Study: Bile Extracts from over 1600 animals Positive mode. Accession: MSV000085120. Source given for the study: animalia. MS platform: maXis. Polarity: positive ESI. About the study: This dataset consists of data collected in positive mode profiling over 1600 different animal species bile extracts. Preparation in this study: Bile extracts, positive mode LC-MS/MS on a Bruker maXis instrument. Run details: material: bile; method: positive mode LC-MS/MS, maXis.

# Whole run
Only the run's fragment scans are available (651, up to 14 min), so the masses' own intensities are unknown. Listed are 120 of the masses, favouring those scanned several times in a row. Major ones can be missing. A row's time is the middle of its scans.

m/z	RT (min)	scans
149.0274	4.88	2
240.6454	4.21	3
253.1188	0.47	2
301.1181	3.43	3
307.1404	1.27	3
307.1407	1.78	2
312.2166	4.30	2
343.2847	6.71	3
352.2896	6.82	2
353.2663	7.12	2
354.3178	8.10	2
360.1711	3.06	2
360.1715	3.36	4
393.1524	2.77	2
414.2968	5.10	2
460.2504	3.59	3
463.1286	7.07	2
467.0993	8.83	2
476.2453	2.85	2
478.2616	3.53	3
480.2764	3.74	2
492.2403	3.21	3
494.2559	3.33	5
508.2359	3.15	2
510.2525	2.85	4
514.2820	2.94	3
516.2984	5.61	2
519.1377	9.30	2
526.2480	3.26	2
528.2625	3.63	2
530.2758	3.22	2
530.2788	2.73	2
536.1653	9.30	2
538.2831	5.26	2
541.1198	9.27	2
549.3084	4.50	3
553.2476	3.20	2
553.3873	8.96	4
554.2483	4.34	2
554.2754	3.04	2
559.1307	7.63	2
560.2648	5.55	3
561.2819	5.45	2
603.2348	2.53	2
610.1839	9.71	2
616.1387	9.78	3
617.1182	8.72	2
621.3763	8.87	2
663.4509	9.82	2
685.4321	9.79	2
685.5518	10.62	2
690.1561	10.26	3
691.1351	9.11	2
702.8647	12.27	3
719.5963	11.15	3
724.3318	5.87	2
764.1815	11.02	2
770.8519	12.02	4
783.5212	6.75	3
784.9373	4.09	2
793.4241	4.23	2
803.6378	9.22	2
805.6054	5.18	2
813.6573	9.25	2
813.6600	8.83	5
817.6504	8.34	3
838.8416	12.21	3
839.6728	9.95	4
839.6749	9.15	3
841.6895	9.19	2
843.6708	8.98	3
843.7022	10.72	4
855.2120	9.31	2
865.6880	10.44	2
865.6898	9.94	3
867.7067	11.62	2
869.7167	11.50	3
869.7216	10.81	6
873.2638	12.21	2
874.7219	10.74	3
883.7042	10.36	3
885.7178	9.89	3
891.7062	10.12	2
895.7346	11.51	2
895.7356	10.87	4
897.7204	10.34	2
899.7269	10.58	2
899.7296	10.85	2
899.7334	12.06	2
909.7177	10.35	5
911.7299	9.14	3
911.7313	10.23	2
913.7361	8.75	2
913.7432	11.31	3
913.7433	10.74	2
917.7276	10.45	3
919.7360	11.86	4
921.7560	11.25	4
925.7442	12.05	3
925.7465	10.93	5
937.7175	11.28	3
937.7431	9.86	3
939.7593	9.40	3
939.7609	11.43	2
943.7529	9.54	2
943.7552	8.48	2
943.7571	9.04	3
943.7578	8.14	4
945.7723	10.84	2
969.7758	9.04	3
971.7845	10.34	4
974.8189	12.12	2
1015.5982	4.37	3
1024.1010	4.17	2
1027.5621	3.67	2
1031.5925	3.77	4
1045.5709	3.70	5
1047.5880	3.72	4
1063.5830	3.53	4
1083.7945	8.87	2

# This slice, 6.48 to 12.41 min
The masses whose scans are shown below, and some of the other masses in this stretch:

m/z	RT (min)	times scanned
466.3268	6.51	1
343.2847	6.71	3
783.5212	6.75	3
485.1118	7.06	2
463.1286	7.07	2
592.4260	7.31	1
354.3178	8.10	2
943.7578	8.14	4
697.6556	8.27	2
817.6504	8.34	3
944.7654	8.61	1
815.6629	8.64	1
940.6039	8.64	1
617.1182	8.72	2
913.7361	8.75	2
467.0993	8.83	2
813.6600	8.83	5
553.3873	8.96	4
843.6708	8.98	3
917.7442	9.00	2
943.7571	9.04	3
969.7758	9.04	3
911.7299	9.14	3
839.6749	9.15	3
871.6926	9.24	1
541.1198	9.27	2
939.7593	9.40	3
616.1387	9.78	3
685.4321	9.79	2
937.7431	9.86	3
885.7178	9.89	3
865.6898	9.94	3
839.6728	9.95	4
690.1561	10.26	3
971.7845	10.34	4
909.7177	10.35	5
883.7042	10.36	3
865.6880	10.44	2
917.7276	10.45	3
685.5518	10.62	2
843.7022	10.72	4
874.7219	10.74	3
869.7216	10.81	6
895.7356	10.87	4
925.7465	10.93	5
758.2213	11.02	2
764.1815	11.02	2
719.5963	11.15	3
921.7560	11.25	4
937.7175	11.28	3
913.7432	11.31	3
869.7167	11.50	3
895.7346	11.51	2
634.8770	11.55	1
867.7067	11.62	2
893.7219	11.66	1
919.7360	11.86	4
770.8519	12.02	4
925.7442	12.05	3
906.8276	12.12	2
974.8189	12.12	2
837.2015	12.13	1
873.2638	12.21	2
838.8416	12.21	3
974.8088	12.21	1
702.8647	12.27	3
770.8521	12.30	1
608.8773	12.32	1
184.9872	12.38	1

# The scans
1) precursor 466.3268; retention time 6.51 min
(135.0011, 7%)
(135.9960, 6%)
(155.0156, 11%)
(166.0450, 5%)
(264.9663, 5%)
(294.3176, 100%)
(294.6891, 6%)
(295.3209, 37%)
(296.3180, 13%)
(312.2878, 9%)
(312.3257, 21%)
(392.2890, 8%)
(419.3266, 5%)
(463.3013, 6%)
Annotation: C23H49NO6P+; most likely C23H48NO6P as [M+H]+. No structure assigned. Estimated probability 0.95.
Assigned peaks: 294.3176: C20H40N+ loss of C3H9O6P | 312.2878: C19H38NO2+ loss of C4H11O4P | 312.3257: C20H42NO+ loss of C3H7O5P | 392.2890: C20H43NO4P+ loss of C3H6O2
Ranked candidates for C23H48NO6P [M+H]+: CCCCCCCCC=CCCCCCCCCNCCOP(=O)(O)OCC(O)CO (in silico), p=0.09 | none of these, p=0.91

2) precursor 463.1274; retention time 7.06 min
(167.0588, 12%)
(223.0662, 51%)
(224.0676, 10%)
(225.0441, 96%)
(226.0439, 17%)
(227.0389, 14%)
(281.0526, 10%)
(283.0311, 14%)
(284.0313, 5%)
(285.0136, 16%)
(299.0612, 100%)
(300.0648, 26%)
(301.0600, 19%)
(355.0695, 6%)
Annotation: Reads as siloxane background ion. Estimated probability 0.92.

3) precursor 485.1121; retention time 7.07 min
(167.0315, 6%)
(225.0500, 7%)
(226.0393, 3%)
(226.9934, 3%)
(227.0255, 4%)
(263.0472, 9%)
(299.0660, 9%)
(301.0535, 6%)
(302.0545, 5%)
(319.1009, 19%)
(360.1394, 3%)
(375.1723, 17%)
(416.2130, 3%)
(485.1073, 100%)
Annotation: The ion is C23H21F3N2NaO3S+. Another ion of the same compound would help confirm this. Estimated probability 0.90.

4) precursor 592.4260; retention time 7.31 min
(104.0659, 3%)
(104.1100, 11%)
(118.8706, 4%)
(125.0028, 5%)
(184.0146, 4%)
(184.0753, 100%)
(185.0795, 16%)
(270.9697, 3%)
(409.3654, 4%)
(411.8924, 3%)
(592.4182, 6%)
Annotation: C31H63NO7P+; most likely C31H62NO7P as [M+H]+. No structure assigned. Estimated probability 0.98.
Assigned peaks: 184.0753: C12H10NO+ | 409.3654: C26H49O3+ loss of C5H14NO4P

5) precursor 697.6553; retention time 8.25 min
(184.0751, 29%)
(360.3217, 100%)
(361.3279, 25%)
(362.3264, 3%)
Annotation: The ion is C44H86N2NaO2+. Another ion of the same compound would help confirm this. Estimated probability 0.95.
Assigned peaks: 360.3217: C22H43NNaO+

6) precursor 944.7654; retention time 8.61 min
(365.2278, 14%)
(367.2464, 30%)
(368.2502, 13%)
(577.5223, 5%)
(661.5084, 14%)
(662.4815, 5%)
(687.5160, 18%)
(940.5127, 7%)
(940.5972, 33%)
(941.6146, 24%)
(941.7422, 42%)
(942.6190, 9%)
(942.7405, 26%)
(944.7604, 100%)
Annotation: Tentative composition C61H102NO6+.

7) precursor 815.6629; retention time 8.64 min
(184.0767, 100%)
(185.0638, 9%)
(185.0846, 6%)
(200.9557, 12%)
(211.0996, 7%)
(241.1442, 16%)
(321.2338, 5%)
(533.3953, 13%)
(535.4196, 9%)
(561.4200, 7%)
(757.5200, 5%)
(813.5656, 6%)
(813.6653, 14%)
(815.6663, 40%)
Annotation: A weak lead: PC O-38:3, C46H88NO7P, [M+NH4]+. Estimated probability 0.59.
Assigned peaks: 184.0767: C12H10NO+ | 533.3953: C29H58O6P+ | 535.4196: C28H60N2O5P+ | 815.6663: precursor

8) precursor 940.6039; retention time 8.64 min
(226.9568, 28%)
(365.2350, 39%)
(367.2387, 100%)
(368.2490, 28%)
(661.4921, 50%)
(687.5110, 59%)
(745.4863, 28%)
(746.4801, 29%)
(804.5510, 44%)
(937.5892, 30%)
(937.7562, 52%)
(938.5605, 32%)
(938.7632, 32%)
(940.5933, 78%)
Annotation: A weak lead: PI 42:6, C51H87O13P, [M+H]+. What was isolated is the M+1 isotope of that ion. Estimated probability 0.57.

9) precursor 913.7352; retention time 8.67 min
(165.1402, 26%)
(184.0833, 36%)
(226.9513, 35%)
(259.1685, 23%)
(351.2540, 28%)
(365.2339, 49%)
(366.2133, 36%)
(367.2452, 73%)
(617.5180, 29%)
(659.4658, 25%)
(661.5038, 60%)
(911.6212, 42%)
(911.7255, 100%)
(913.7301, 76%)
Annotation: Formula: undetermined. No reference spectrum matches.

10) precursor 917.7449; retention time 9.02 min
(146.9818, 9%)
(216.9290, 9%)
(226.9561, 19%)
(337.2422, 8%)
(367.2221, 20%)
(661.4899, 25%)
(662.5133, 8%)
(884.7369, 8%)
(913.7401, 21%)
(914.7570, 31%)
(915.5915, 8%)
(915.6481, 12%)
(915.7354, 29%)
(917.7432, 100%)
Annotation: Tentative composition C58H100NaO6+. What was isolated is the M+2 isotope of that ion.

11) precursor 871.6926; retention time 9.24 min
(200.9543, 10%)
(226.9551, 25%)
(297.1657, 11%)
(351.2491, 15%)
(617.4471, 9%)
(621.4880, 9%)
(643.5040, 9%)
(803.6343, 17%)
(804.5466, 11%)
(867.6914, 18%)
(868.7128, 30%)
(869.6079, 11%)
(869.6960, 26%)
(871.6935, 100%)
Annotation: Neutral losses: C5H8 to 803.6343. Formula: undetermined. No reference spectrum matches.

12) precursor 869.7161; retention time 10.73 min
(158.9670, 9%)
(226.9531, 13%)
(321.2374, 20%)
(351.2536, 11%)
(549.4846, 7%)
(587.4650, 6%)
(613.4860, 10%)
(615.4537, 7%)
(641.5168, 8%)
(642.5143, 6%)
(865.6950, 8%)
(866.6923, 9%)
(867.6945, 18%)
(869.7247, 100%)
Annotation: Tentative composition C53H98NaO7+. The call may need more than this one scan.

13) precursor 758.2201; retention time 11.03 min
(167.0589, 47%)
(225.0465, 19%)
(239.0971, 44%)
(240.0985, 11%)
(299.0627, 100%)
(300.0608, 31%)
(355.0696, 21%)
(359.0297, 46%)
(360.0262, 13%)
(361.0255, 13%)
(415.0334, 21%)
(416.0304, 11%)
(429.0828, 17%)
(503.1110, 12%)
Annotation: Reads as siloxane background ion. Estimated probability 0.95.

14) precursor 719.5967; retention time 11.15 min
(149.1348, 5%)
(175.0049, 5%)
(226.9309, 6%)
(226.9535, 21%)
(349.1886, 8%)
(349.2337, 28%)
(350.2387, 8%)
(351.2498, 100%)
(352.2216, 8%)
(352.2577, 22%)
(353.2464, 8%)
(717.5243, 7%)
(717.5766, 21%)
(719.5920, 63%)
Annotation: Tentative composition C46H80NaO4+. Estimated probability 0.69. Class: Steroids and steroid derivatives.

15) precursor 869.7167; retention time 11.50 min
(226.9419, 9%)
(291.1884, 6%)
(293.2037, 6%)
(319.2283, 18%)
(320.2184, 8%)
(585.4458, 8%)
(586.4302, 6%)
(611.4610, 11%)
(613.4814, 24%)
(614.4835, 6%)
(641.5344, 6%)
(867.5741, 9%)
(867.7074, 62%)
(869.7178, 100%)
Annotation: Tentative composition C53H98NaO7+. The call may need more than this one scan.

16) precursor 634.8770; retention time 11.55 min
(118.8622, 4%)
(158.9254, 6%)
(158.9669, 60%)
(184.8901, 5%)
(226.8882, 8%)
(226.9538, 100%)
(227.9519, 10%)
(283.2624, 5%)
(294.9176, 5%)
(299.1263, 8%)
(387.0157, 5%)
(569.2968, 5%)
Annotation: Reads as salt cluster ion. Estimated probability 0.80.

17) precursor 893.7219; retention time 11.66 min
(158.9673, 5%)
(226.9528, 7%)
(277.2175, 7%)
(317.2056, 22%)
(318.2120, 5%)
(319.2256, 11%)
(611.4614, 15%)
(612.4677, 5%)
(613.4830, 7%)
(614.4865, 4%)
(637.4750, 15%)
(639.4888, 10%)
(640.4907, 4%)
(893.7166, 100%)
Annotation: Tentative composition C55H98NaO7+.
Assigned peaks: 277.2175: C18H29O2+ | 317.2056: C18H30NaO3+ | 637.4750: C39H66NaO5+ | 893.7166: precursor

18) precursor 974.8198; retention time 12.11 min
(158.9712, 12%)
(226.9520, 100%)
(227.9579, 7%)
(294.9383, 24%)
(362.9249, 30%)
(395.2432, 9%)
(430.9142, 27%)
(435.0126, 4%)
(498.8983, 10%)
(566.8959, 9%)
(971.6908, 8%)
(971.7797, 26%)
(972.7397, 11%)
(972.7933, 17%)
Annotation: Tentative composition C63H108NO6+. A better scan would help confirm this. Much of the strong signal is not assigned to this ion.

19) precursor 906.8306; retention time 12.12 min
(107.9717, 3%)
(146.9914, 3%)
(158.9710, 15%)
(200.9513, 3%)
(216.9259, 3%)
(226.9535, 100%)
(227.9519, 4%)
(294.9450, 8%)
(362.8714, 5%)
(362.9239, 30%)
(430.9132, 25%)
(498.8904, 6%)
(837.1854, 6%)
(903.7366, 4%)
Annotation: Reads as salt cluster ion. A better scan would help confirm this. Estimated probability 0.77.

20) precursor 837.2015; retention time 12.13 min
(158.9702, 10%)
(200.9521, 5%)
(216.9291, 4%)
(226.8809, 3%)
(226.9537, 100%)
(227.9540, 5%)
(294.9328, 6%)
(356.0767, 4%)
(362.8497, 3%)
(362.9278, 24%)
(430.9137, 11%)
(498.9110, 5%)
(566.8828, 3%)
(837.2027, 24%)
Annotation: Reads as siloxane background ion. A better scan would help confirm this. Estimated probability 0.93.

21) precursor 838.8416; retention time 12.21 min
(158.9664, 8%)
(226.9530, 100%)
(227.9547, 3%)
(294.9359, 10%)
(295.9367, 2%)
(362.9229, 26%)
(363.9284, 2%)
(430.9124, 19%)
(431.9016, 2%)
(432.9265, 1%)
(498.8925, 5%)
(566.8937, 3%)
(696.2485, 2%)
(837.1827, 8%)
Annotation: Reads as salt cluster ion. Estimated probability 0.89.

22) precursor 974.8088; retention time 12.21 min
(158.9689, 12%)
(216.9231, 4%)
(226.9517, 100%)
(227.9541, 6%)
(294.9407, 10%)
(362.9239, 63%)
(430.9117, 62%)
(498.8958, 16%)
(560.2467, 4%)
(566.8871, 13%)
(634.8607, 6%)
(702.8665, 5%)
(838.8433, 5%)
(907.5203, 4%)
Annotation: Tentative composition C63H108NO6+. A better scan would help confirm this. Much of the strong signal is not assigned to this ion.

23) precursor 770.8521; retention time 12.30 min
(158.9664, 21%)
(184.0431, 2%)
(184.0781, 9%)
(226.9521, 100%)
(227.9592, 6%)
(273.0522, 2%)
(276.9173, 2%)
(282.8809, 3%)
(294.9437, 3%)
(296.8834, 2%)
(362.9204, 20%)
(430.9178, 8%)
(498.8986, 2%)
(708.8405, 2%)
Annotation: Reads as salt cluster ion. A better scan would help confirm this. Estimated probability 0.88.

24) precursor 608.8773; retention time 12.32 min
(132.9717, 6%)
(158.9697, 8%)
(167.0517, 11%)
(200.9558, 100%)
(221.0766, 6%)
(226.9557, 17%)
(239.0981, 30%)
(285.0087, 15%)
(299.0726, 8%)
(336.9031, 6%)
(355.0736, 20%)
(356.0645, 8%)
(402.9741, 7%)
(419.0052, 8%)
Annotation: Reads as inorganic or metal-containing ion. A better scan would help confirm this. Estimated probability 0.77.

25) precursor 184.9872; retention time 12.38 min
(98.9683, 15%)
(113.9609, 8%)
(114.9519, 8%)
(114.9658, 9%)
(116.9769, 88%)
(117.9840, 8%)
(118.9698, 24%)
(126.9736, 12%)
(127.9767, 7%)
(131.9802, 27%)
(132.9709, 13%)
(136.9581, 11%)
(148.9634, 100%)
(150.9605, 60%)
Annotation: Reads as inorganic or metal-containing ion. Estimated probability 0.80.

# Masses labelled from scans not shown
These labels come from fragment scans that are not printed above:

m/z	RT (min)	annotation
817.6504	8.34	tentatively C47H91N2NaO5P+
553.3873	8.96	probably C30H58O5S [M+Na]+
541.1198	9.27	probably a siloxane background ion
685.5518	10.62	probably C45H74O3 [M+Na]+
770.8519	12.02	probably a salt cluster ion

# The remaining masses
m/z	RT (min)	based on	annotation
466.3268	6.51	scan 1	probably C23H48NO6P [M+H]+
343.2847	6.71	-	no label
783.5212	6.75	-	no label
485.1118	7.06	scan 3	probably C23H21F3N2NaO3S+
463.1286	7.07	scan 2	probably a siloxane background ion
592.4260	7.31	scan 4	probably C31H62NO7P [M+H]+
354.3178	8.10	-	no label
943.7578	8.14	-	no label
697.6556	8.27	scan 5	probably C44H86N2NaO2+
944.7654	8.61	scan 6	tentatively C61H102NO6+
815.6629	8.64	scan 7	tentatively PC O-38:3, C46H88NO7P [M+NH4]+
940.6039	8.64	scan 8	perhaps an isotope peak of C51H88O13P+
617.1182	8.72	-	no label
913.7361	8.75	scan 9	no label
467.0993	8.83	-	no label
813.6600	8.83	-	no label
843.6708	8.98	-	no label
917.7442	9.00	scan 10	perhaps an isotope peak of C58H100NaO6+
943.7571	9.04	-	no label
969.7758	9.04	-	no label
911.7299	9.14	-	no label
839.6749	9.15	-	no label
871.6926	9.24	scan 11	no label
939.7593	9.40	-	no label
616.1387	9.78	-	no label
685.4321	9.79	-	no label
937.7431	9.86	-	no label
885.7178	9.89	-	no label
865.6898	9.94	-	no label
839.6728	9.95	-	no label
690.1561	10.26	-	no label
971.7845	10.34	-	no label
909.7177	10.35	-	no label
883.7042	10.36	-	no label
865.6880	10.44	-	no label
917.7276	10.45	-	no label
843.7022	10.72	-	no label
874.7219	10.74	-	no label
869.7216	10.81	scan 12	tentatively C53H98NaO7+
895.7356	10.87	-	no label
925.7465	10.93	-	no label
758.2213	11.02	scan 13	probably a siloxane background ion
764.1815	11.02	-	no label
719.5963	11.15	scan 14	tentatively C46H80NaO4+
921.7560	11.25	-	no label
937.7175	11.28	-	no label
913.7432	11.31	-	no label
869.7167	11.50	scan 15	tentatively C53H98NaO7+
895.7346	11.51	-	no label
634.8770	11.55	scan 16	probably a salt cluster ion
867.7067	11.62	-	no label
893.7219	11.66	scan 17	tentatively C55H98NaO7+
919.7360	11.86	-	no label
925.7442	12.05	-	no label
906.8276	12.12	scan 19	probably a salt cluster ion
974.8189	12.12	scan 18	tentatively C63H108NO6+ (the spectrum may be mixed)
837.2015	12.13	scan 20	probably a siloxane background ion
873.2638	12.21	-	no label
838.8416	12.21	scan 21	probably a salt cluster ion
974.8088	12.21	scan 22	tentatively C63H108NO6+ (the spectrum may be mixed)
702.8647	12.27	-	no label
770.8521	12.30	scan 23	probably a salt cluster ion
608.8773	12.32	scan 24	probably an inorganic or metal-containing ion
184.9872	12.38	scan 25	probably an inorganic or metal-containing ion